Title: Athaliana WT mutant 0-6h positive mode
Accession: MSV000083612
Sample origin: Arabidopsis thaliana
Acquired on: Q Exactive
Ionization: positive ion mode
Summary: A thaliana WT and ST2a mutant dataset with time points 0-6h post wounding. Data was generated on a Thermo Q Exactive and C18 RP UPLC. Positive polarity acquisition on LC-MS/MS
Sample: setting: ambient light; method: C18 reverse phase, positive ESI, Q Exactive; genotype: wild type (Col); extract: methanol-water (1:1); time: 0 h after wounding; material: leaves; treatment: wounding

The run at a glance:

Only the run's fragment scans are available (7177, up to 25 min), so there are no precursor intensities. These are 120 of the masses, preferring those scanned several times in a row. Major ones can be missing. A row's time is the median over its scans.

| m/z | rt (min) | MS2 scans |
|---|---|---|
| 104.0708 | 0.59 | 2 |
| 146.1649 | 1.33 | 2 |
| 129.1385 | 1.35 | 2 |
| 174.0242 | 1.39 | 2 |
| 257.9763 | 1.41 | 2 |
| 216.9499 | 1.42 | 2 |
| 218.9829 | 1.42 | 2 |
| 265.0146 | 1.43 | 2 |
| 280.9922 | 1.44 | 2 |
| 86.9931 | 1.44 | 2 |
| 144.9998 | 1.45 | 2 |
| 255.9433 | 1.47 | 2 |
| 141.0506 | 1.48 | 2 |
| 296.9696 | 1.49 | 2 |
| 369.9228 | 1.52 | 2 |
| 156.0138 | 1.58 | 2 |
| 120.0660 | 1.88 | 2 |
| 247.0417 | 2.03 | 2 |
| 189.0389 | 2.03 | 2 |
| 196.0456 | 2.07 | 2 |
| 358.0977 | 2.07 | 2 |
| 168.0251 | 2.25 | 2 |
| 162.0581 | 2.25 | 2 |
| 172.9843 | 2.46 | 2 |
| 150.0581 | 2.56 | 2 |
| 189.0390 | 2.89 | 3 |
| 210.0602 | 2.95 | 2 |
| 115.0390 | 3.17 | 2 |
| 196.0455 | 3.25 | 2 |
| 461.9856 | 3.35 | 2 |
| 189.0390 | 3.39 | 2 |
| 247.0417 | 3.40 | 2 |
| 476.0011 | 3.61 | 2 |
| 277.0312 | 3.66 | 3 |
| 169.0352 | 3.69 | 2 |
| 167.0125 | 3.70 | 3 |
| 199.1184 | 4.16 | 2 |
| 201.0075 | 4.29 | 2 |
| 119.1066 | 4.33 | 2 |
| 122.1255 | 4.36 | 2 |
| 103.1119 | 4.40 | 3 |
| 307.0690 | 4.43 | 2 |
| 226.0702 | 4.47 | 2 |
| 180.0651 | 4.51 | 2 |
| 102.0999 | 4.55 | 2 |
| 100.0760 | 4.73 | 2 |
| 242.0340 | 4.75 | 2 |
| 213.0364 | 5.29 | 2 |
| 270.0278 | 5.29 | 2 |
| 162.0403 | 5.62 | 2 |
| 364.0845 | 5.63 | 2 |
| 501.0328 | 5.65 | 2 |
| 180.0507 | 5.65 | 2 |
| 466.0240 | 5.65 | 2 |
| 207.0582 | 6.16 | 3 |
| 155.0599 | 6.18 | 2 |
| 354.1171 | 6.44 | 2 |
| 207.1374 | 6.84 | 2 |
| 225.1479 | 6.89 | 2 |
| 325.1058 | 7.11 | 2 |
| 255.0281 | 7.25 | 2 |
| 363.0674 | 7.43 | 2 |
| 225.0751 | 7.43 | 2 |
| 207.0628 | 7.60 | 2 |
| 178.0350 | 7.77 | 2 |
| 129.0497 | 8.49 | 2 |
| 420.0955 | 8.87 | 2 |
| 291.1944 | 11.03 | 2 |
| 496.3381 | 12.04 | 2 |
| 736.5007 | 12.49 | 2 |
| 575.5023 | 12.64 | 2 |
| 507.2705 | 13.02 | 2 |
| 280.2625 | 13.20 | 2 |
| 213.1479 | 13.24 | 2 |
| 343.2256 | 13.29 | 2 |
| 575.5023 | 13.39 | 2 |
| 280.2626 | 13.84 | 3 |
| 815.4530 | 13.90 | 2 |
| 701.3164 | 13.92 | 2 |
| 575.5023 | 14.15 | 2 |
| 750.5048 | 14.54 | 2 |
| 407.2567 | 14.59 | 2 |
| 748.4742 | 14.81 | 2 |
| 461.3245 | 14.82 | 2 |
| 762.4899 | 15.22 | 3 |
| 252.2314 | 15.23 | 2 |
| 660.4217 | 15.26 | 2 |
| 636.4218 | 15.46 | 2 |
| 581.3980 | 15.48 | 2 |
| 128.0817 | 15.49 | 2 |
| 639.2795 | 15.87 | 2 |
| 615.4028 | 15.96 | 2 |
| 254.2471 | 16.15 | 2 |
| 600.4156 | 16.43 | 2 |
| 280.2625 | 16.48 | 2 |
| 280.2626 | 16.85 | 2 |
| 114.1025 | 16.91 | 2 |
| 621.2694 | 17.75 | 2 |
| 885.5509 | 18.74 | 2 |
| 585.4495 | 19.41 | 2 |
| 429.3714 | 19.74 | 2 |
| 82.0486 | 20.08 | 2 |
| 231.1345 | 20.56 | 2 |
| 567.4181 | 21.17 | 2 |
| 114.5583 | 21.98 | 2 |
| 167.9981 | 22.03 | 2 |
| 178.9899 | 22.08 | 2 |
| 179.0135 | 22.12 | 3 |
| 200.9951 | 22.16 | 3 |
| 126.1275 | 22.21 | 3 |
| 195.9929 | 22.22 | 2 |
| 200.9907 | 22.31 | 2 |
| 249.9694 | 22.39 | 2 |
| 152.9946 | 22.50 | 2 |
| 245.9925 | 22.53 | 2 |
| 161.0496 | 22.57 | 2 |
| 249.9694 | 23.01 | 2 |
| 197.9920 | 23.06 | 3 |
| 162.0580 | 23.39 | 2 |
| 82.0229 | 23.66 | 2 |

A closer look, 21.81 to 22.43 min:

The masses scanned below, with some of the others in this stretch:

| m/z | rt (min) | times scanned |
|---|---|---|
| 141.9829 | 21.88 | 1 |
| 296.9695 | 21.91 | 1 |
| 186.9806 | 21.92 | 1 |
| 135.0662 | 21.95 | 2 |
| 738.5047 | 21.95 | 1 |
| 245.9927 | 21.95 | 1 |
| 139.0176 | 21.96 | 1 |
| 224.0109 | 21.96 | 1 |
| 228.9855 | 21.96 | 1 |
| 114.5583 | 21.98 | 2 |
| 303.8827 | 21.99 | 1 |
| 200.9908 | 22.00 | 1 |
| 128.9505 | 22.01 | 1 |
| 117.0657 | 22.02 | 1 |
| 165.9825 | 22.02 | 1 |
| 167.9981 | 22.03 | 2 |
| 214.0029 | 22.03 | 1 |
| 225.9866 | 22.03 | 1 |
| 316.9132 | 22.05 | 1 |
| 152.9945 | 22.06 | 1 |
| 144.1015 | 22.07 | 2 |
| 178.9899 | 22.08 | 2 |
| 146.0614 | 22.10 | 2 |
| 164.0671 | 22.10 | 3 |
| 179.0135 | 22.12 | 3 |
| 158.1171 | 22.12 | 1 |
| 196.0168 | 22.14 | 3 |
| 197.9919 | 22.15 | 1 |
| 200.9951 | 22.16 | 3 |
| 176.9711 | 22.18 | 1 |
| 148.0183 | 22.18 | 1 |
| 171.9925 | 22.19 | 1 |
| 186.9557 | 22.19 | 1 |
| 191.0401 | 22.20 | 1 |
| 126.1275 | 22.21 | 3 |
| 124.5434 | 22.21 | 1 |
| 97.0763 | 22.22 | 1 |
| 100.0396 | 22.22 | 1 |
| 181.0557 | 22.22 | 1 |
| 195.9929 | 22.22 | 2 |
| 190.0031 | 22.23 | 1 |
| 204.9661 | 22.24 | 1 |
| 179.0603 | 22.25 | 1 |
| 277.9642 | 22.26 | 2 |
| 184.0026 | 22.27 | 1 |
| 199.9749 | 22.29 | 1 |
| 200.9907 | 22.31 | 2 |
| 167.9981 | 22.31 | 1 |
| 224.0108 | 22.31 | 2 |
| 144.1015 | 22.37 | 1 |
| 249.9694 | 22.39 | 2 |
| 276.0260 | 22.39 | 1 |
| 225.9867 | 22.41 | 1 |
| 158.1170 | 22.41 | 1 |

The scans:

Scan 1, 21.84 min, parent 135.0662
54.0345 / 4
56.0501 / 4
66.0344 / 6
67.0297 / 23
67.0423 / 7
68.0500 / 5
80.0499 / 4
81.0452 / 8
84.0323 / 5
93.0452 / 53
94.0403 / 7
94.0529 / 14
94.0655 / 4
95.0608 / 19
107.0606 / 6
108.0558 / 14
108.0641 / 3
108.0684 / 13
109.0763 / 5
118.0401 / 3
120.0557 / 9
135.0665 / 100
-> Ion formula C6H7N4+; adduct and structure open. (p = 1.00).
Peak assignments:
m/z 135.0665 C6H7N4+ (precursor)
m/z 118.0401 C6H4N3+ loss of NH3
m/z 108.0558 C5H6N3+ loss of HCN
m/z 95.0608 C5H7N2+ loss of CN2
m/z 94.0529 C5H6N2+•
m/z 94.0403 C4H4N3+ loss of C2H3N
m/z 93.0452 C5H5N2+ loss of CH2N2
m/z 81.0452 C4H5N2+ loss of C2H2N2
m/z 80.0499 C5H6N+ loss of CHN3
m/z 68.0500 C4H6N+ loss of C2HN3
m/z 67.0297 C3H3N2+ loss of C3H4N2
m/z 66.0344 C4H4N+ loss of C2H3N3
m/z 54.0345 C3H4N+ loss of C3H3N3

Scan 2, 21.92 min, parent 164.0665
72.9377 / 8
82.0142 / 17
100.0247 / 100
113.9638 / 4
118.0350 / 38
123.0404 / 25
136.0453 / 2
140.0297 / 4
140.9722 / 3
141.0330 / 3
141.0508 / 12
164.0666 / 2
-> Probably not a sample metabolite as such: magnesium adduct ion, MgC6H10N3O+. (p = 0.56)

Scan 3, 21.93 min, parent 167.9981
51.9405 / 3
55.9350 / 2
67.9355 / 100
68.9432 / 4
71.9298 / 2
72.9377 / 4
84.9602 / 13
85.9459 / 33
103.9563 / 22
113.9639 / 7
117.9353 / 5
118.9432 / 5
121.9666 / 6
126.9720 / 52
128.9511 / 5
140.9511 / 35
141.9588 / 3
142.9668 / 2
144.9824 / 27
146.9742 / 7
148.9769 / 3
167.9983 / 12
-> Reads as inorganic or metal-containing ion. (p = 0.80)

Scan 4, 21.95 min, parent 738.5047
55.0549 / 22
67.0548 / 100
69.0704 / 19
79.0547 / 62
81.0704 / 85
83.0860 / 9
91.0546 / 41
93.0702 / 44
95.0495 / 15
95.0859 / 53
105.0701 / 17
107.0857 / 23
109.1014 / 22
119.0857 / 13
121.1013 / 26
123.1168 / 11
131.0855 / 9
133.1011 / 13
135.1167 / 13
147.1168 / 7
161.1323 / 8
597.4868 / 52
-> Lipid: PE 36:5 (C41H72NO8P, [M+H]+).
Peak assignments:
m/z 161.1323 C12H17+
m/z 147.1168 C11H15+
m/z 135.1167 C10H15+
m/z 133.1011 C10H13+
m/z 131.0855 C10H11+
m/z 123.1168 C9H15+
m/z 121.1013 C9H13+
m/z 119.0857 C9H11+
m/z 109.1014 C8H13+
m/z 107.0857 C8H11+
m/z 105.0701 C8H9+
m/z 95.0859 C7H11+
m/z 95.0495 C6H7O+
m/z 93.0702 C7H9+
m/z 91.0546 C7H7+
m/z 83.0860 C6H11+
m/z 81.0704 C6H9+
m/z 79.0547 C6H7+
m/z 69.0704 C5H9+
m/z 67.0548 C5H7+
m/z 55.0549 C4H7+

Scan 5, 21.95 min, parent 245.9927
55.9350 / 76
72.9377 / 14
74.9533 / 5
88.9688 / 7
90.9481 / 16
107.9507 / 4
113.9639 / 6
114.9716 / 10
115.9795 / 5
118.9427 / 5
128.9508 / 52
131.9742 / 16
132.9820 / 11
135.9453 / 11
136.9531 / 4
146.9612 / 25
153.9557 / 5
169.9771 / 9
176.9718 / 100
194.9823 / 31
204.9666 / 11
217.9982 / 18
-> Reads as inorganic or metal-containing ion. (p = 0.80)

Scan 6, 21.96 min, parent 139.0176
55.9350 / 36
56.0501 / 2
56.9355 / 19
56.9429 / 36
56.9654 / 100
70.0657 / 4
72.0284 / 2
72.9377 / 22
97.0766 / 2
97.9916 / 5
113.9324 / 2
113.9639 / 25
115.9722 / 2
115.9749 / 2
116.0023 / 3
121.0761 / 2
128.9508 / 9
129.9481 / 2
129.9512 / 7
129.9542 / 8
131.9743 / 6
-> Reads as inorganic or metal-containing ion. (p = 0.80)

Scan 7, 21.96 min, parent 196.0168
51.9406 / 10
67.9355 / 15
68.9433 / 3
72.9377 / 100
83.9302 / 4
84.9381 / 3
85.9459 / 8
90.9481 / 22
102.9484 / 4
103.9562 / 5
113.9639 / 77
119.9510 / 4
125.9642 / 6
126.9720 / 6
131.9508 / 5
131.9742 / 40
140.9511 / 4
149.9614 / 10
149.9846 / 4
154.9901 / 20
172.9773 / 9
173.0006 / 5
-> Reads as inorganic or metal-containing ion. (p = 0.80)

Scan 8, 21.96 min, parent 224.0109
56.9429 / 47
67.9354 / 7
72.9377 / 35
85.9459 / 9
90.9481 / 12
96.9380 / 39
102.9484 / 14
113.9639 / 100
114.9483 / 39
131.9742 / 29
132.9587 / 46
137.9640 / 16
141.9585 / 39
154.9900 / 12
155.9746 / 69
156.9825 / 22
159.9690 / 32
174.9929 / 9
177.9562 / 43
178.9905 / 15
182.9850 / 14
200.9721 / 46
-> Reads as inorganic or metal-containing ion. (p = 0.80)

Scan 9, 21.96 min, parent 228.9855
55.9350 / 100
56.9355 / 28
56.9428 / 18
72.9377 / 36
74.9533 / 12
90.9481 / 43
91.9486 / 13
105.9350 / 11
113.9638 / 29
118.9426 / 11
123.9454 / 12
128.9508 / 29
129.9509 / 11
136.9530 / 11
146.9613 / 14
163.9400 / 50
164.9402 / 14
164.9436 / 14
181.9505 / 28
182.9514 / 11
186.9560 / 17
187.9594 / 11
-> Reads as inorganic or metal-containing ion. (p = 0.80)

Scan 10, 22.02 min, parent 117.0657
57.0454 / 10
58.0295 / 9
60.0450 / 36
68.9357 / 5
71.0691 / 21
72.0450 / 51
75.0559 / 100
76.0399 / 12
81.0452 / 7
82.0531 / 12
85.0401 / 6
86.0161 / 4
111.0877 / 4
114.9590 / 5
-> Ion C4H9N2O2+, likely [M+H]+ of C4H8N2O2; structure open. (p = 0.94).
Candidates for C4H8N2O2 [M+H]+, with the chance of each:
CC(=O)NNC(C)=O: 0.22
N-Acetylglycinamide, CC(=O)NCC(N)=O: 0.11
N-(formamidomethyl)acetamide, CC(=O)NCNC=O: 0.05
not listed: 0.62
Peak assignments:
m/z 85.0401 C3H5N2O+ loss of CH4O
m/z 81.0452 C4H5N2+ loss of 2 H2O
m/z 76.0399 C2H6NO2+ loss of C2H3N
m/z 75.0559 C2H7N2O+ loss of C2H2O
m/z 72.0450 C3H6NO+ loss of CH3NO
m/z 60.0450 C2H6NO+ loss of C2H3NO
m/z 58.0295 C2H4NO+ loss of C2H5NO
m/z 57.0454 C2H5N2+ loss of C2H4O2

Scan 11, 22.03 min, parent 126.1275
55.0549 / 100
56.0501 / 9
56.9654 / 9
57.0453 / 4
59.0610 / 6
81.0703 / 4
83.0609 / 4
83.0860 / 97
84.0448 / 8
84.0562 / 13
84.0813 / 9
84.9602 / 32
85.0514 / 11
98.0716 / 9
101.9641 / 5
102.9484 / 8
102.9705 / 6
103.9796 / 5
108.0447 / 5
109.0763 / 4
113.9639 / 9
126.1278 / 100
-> Ion formula C8H16N+; adduct and structure open. (p = 0.99).
Peak assignments:
m/z 126.1278 C8H16N+ (precursor)
m/z 84.0813 C5H10N+ loss of C3H6
m/z 83.0860 C6H11+ loss of C2H5N
m/z 56.0501 C3H6N+ loss of C5H10
m/z 55.0549 C4H7+ loss of C4H9N

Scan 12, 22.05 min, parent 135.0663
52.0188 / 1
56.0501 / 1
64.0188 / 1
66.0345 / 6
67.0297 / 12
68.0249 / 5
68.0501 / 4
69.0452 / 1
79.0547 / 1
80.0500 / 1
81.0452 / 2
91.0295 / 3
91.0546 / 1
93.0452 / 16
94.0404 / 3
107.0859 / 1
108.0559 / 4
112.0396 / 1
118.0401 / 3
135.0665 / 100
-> Ion C6H7N4+, likely [M+H]+ of C6H6N4; structure open. (p = 0.99).
Candidates for C6H6N4 [M+H]+, with the chance of each:
(4-methylpyrimidin-2-yl)cyanamide, Cc1ccnc(NC#N)n1: 0.13
2,5-dimethylimidazo[4,5-d]imidazole, CC1=NC2=NC(C)=NC2=N1: 0.04
not listed: 0.83
Peak assignments:
m/z 135.0665 C6H7N4+ (precursor)
m/z 118.0401 C6H4N3+ loss of NH3
m/z 108.0559 C5H6N3+ loss of HCN
m/z 94.0404 C4H4N3+ loss of C2H3N
m/z 93.0452 C5H5N2+ loss of CH2N2
m/z 91.0295 C5H3N2+ loss of CH4N2
m/z 81.0452 C4H5N2+ loss of C2H2N2
m/z 80.0500 C5H6N+ loss of CHN3
m/z 69.0452 C3H5N2+ loss of C3H2N2
m/z 68.0501 C4H6N+ loss of C2HN3
m/z 67.0297 C3H3N2+ loss of C3H4N2
m/z 66.0345 C4H4N+ loss of C2H3N3
m/z 64.0188 C4H2N+ loss of C2H5N3
m/z 52.0188 C3H2N+ loss of C3H5N3

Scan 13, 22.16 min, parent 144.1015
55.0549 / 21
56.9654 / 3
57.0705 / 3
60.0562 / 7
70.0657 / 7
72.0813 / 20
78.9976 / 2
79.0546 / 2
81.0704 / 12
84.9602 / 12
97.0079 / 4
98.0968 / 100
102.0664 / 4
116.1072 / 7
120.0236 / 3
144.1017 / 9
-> Ion formula C7H14NO2+; adduct and structure open. (p = 1.00).
Peak assignments:
m/z 144.1017 C7H14NO2+ (precursor)
m/z 116.1072 C6H14NO+ loss of CO
m/z 98.0968 C6H12N+ loss of CH2O2
m/z 81.0704 C6H9+ loss of CH5NO2
m/z 72.0813 C4H10N+ loss of C3H4O2
m/z 70.0657 C4H8N+ loss of C3H6O2
m/z 55.0549 C4H7+ loss of C3H7NO2

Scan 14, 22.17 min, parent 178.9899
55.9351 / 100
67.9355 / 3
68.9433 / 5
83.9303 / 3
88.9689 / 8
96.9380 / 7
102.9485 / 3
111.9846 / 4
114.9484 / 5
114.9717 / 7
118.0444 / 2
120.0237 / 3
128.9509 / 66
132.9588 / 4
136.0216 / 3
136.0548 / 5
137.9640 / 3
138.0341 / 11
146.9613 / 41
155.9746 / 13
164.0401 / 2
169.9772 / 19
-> Reads as inorganic or metal-containing ion. (p = 0.80)

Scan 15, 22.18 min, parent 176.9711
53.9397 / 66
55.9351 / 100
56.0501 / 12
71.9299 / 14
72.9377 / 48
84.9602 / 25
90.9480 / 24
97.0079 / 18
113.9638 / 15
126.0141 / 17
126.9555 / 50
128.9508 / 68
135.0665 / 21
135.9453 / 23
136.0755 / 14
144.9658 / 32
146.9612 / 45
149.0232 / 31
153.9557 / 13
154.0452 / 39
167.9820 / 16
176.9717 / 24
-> Reads as inorganic or metal-containing ion. (p = 0.80)

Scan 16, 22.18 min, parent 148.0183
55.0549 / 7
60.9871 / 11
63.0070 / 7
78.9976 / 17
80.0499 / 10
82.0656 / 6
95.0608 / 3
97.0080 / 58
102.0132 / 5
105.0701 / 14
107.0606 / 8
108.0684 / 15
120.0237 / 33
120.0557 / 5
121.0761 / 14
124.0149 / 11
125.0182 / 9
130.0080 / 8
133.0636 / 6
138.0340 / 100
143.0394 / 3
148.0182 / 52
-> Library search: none. Formula: undetermined. Precursor loses CO to 120.0237. Small ions: 80.0499 C5H6N+, 55.0549 C4H7+.

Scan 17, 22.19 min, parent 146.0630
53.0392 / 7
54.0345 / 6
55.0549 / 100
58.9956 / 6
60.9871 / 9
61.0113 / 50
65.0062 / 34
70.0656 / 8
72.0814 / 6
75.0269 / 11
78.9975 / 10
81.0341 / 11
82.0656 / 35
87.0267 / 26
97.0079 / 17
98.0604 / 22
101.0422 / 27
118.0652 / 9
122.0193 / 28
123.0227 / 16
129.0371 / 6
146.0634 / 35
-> Ion C6H12NOS+, likely [M+H]+ of C6H11NOS; structure open. (p = 0.84).
Peak assignments:
m/z 146.0634 C6H12NOS+ (precursor)
m/z 129.0371 C6H9OS+ loss of NH3
m/z 101.0422 C5H9S+ loss of CH3NO
m/z 98.0604 C5H8NO+ loss of CH4S
m/z 87.0267 C4H7S+ loss of C2H5NO
m/z 82.0656 C5H8N+ loss of CH4OS
m/z 81.0341 C5H5O+
m/z 75.0269 C3H7S+ loss of C3H5NO
m/z 72.0814 C4H10N+ loss of C2H2OS
m/z 70.0656 C4H8N+ loss of C2H4OS
m/z 65.0062 CH5OS+ loss of C5H7N
m/z 61.0113 C2H5S+ loss of C4H7NO
m/z 58.9956 C2H3S+ loss of C4H9NO
m/z 55.0549 C4H7+ loss of C2H5NOS
m/z 54.0345 C3H4N+ loss of C3H8OS
m/z 53.0392 C4H5+ loss of C2H7NOS

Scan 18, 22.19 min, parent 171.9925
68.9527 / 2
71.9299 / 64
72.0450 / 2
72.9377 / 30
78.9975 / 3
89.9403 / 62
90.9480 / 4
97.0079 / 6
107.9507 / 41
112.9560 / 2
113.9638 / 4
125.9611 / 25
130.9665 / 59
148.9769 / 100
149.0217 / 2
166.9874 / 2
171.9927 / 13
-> Reads as inorganic or metal-containing ion. (p = 0.80)

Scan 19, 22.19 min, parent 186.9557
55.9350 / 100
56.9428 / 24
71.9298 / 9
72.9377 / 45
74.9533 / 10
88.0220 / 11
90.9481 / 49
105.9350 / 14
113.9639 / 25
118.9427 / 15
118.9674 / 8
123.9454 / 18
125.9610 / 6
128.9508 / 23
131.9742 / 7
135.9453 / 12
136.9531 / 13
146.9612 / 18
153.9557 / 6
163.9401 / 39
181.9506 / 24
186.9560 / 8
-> Reads as inorganic or metal-containing ion. (p = 0.80)

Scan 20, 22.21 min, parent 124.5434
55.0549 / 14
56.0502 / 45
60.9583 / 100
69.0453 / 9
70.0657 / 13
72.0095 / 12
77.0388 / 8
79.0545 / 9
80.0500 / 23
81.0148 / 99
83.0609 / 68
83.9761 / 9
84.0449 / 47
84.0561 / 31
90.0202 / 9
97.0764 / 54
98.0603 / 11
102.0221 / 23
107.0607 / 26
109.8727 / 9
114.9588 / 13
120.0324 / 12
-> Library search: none. Formula: undetermined.

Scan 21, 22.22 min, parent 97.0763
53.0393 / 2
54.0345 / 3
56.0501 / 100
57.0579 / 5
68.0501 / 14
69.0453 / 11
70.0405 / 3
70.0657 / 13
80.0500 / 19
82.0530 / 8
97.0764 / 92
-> Ion formula C5H9N2+; adduct and structure open. (p = 1.00).
Peak assignments:
m/z 97.0764 C5H9N2+ (precursor)
m/z 80.0500 C5H6N+ loss of NH3
m/z 70.0657 C4H8N+ loss of HCN
m/z 69.0453 C3H5N2+ loss of C2H4
m/z 68.0501 C4H6N+ loss of CH3N
m/z 56.0501 C3H6N+ loss of C2H3N

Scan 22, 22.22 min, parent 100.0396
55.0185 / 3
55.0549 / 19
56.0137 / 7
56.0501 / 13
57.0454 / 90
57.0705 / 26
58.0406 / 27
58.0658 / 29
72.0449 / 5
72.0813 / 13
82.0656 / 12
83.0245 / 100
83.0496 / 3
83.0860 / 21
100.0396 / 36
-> Best ion formula, uncertain: C4H6NO2+. This spectrum alone may not be enough to confirm it.

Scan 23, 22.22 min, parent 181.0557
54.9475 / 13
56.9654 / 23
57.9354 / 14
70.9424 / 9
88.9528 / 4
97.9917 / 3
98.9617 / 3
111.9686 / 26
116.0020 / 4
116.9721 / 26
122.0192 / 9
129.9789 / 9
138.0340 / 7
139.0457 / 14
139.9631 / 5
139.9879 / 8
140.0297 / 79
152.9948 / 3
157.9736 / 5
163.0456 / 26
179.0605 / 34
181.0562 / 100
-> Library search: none. Formula: undetermined. Precursor loses H2O to 163.0456, C2H2O to 139.0457.

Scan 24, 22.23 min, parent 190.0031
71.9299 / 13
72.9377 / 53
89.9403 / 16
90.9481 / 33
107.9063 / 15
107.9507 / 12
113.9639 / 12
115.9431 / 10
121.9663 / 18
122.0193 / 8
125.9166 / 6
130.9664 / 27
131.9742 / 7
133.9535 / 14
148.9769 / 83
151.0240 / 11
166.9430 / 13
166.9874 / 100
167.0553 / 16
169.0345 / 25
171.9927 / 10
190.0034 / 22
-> Reads as inorganic or metal-containing ion. (p = 0.80)

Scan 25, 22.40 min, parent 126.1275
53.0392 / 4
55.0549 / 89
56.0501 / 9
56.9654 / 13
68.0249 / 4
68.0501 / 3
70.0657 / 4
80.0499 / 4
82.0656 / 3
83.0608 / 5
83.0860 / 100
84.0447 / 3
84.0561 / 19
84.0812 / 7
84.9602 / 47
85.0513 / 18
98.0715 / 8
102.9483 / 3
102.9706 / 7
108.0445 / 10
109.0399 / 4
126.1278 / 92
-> Ion formula C8H16N+; adduct and structure open. (p = 0.99).
Peak assignments:
m/z 126.1278 C8H16N+ (precursor)
m/z 84.0812 C5H10N+ loss of C3H6
m/z 83.0860 C6H11+ loss of C2H5N
m/z 56.0501 C3H6N+ loss of C5H10
m/z 55.0549 C4H7+ loss of C4H9N

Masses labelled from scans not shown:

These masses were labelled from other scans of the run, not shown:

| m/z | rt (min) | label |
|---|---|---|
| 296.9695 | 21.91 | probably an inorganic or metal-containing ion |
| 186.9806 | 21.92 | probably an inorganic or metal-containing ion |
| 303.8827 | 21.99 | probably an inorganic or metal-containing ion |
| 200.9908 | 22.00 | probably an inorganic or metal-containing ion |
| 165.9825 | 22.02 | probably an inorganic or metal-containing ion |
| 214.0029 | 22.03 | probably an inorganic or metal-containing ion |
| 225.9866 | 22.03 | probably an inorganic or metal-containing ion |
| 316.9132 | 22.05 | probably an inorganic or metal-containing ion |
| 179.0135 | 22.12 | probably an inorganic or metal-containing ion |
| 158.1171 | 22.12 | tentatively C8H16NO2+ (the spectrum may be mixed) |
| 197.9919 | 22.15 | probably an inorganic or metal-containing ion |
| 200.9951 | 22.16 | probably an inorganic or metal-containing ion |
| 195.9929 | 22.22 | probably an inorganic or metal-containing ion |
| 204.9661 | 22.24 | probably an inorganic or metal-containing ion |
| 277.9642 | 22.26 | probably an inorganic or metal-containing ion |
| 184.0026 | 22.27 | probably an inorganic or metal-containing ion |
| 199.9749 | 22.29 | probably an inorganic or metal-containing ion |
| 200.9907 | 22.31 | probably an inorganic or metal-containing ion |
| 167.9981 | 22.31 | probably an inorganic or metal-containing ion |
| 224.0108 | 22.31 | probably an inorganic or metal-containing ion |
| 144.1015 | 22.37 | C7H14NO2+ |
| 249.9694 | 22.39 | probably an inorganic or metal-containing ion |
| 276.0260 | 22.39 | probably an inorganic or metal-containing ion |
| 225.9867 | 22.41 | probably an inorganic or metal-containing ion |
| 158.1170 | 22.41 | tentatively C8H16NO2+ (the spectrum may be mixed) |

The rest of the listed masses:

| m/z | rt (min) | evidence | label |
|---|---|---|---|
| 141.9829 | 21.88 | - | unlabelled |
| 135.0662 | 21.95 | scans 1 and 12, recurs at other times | probably C6H6N4 [M+H]+ (perhaps background, or a peak's tail) |
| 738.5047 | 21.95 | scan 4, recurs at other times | PE 36:5, C41H72NO8P [M+H]+ (perhaps background, or a peak's tail) |
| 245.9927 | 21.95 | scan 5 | probably an inorganic or metal-containing ion |
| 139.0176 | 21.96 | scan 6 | probably an inorganic or metal-containing ion |
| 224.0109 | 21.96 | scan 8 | probably an inorganic or metal-containing ion |
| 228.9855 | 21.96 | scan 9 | probably an inorganic or metal-containing ion |
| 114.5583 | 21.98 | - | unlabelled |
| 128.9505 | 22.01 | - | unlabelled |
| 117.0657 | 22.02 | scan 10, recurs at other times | probably C4H8N2O2 [M+H]+ (perhaps background, or a peak's tail) |
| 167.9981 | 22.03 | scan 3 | probably an inorganic or metal-containing ion |
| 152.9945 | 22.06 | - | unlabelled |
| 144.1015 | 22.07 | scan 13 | C7H14NO2+ |
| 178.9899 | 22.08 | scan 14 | probably an inorganic or metal-containing ion |
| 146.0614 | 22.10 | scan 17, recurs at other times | probably C6H11NOS [M+H]+ (perhaps background, or a peak's tail) |
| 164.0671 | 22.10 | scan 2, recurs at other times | probably a magnesium adduct ion (perhaps background, or a peak's tail) |
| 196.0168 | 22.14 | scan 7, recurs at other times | probably an inorganic or metal-containing ion (perhaps background, or a peak's tail) |
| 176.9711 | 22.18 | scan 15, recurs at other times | probably an inorganic or metal-containing ion (perhaps background, or a peak's tail) |
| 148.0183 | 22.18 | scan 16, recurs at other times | unlabelled (perhaps background, or a peak's tail) |
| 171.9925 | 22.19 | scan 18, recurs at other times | probably an inorganic or metal-containing ion (perhaps background, or a peak's tail) |
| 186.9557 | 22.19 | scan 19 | probably an inorganic or metal-containing ion |
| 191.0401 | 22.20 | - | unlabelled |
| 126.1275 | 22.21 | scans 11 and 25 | C8H16N+ |
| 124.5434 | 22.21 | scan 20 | unlabelled |
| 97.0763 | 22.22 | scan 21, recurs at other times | C5H9N2+ (perhaps background, or a peak's tail) |
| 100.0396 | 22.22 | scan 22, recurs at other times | tentatively C4H6NO2+ (perhaps background, or a peak's tail) |
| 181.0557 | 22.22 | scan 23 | unlabelled |
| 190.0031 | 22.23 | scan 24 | probably an inorganic or metal-containing ion |
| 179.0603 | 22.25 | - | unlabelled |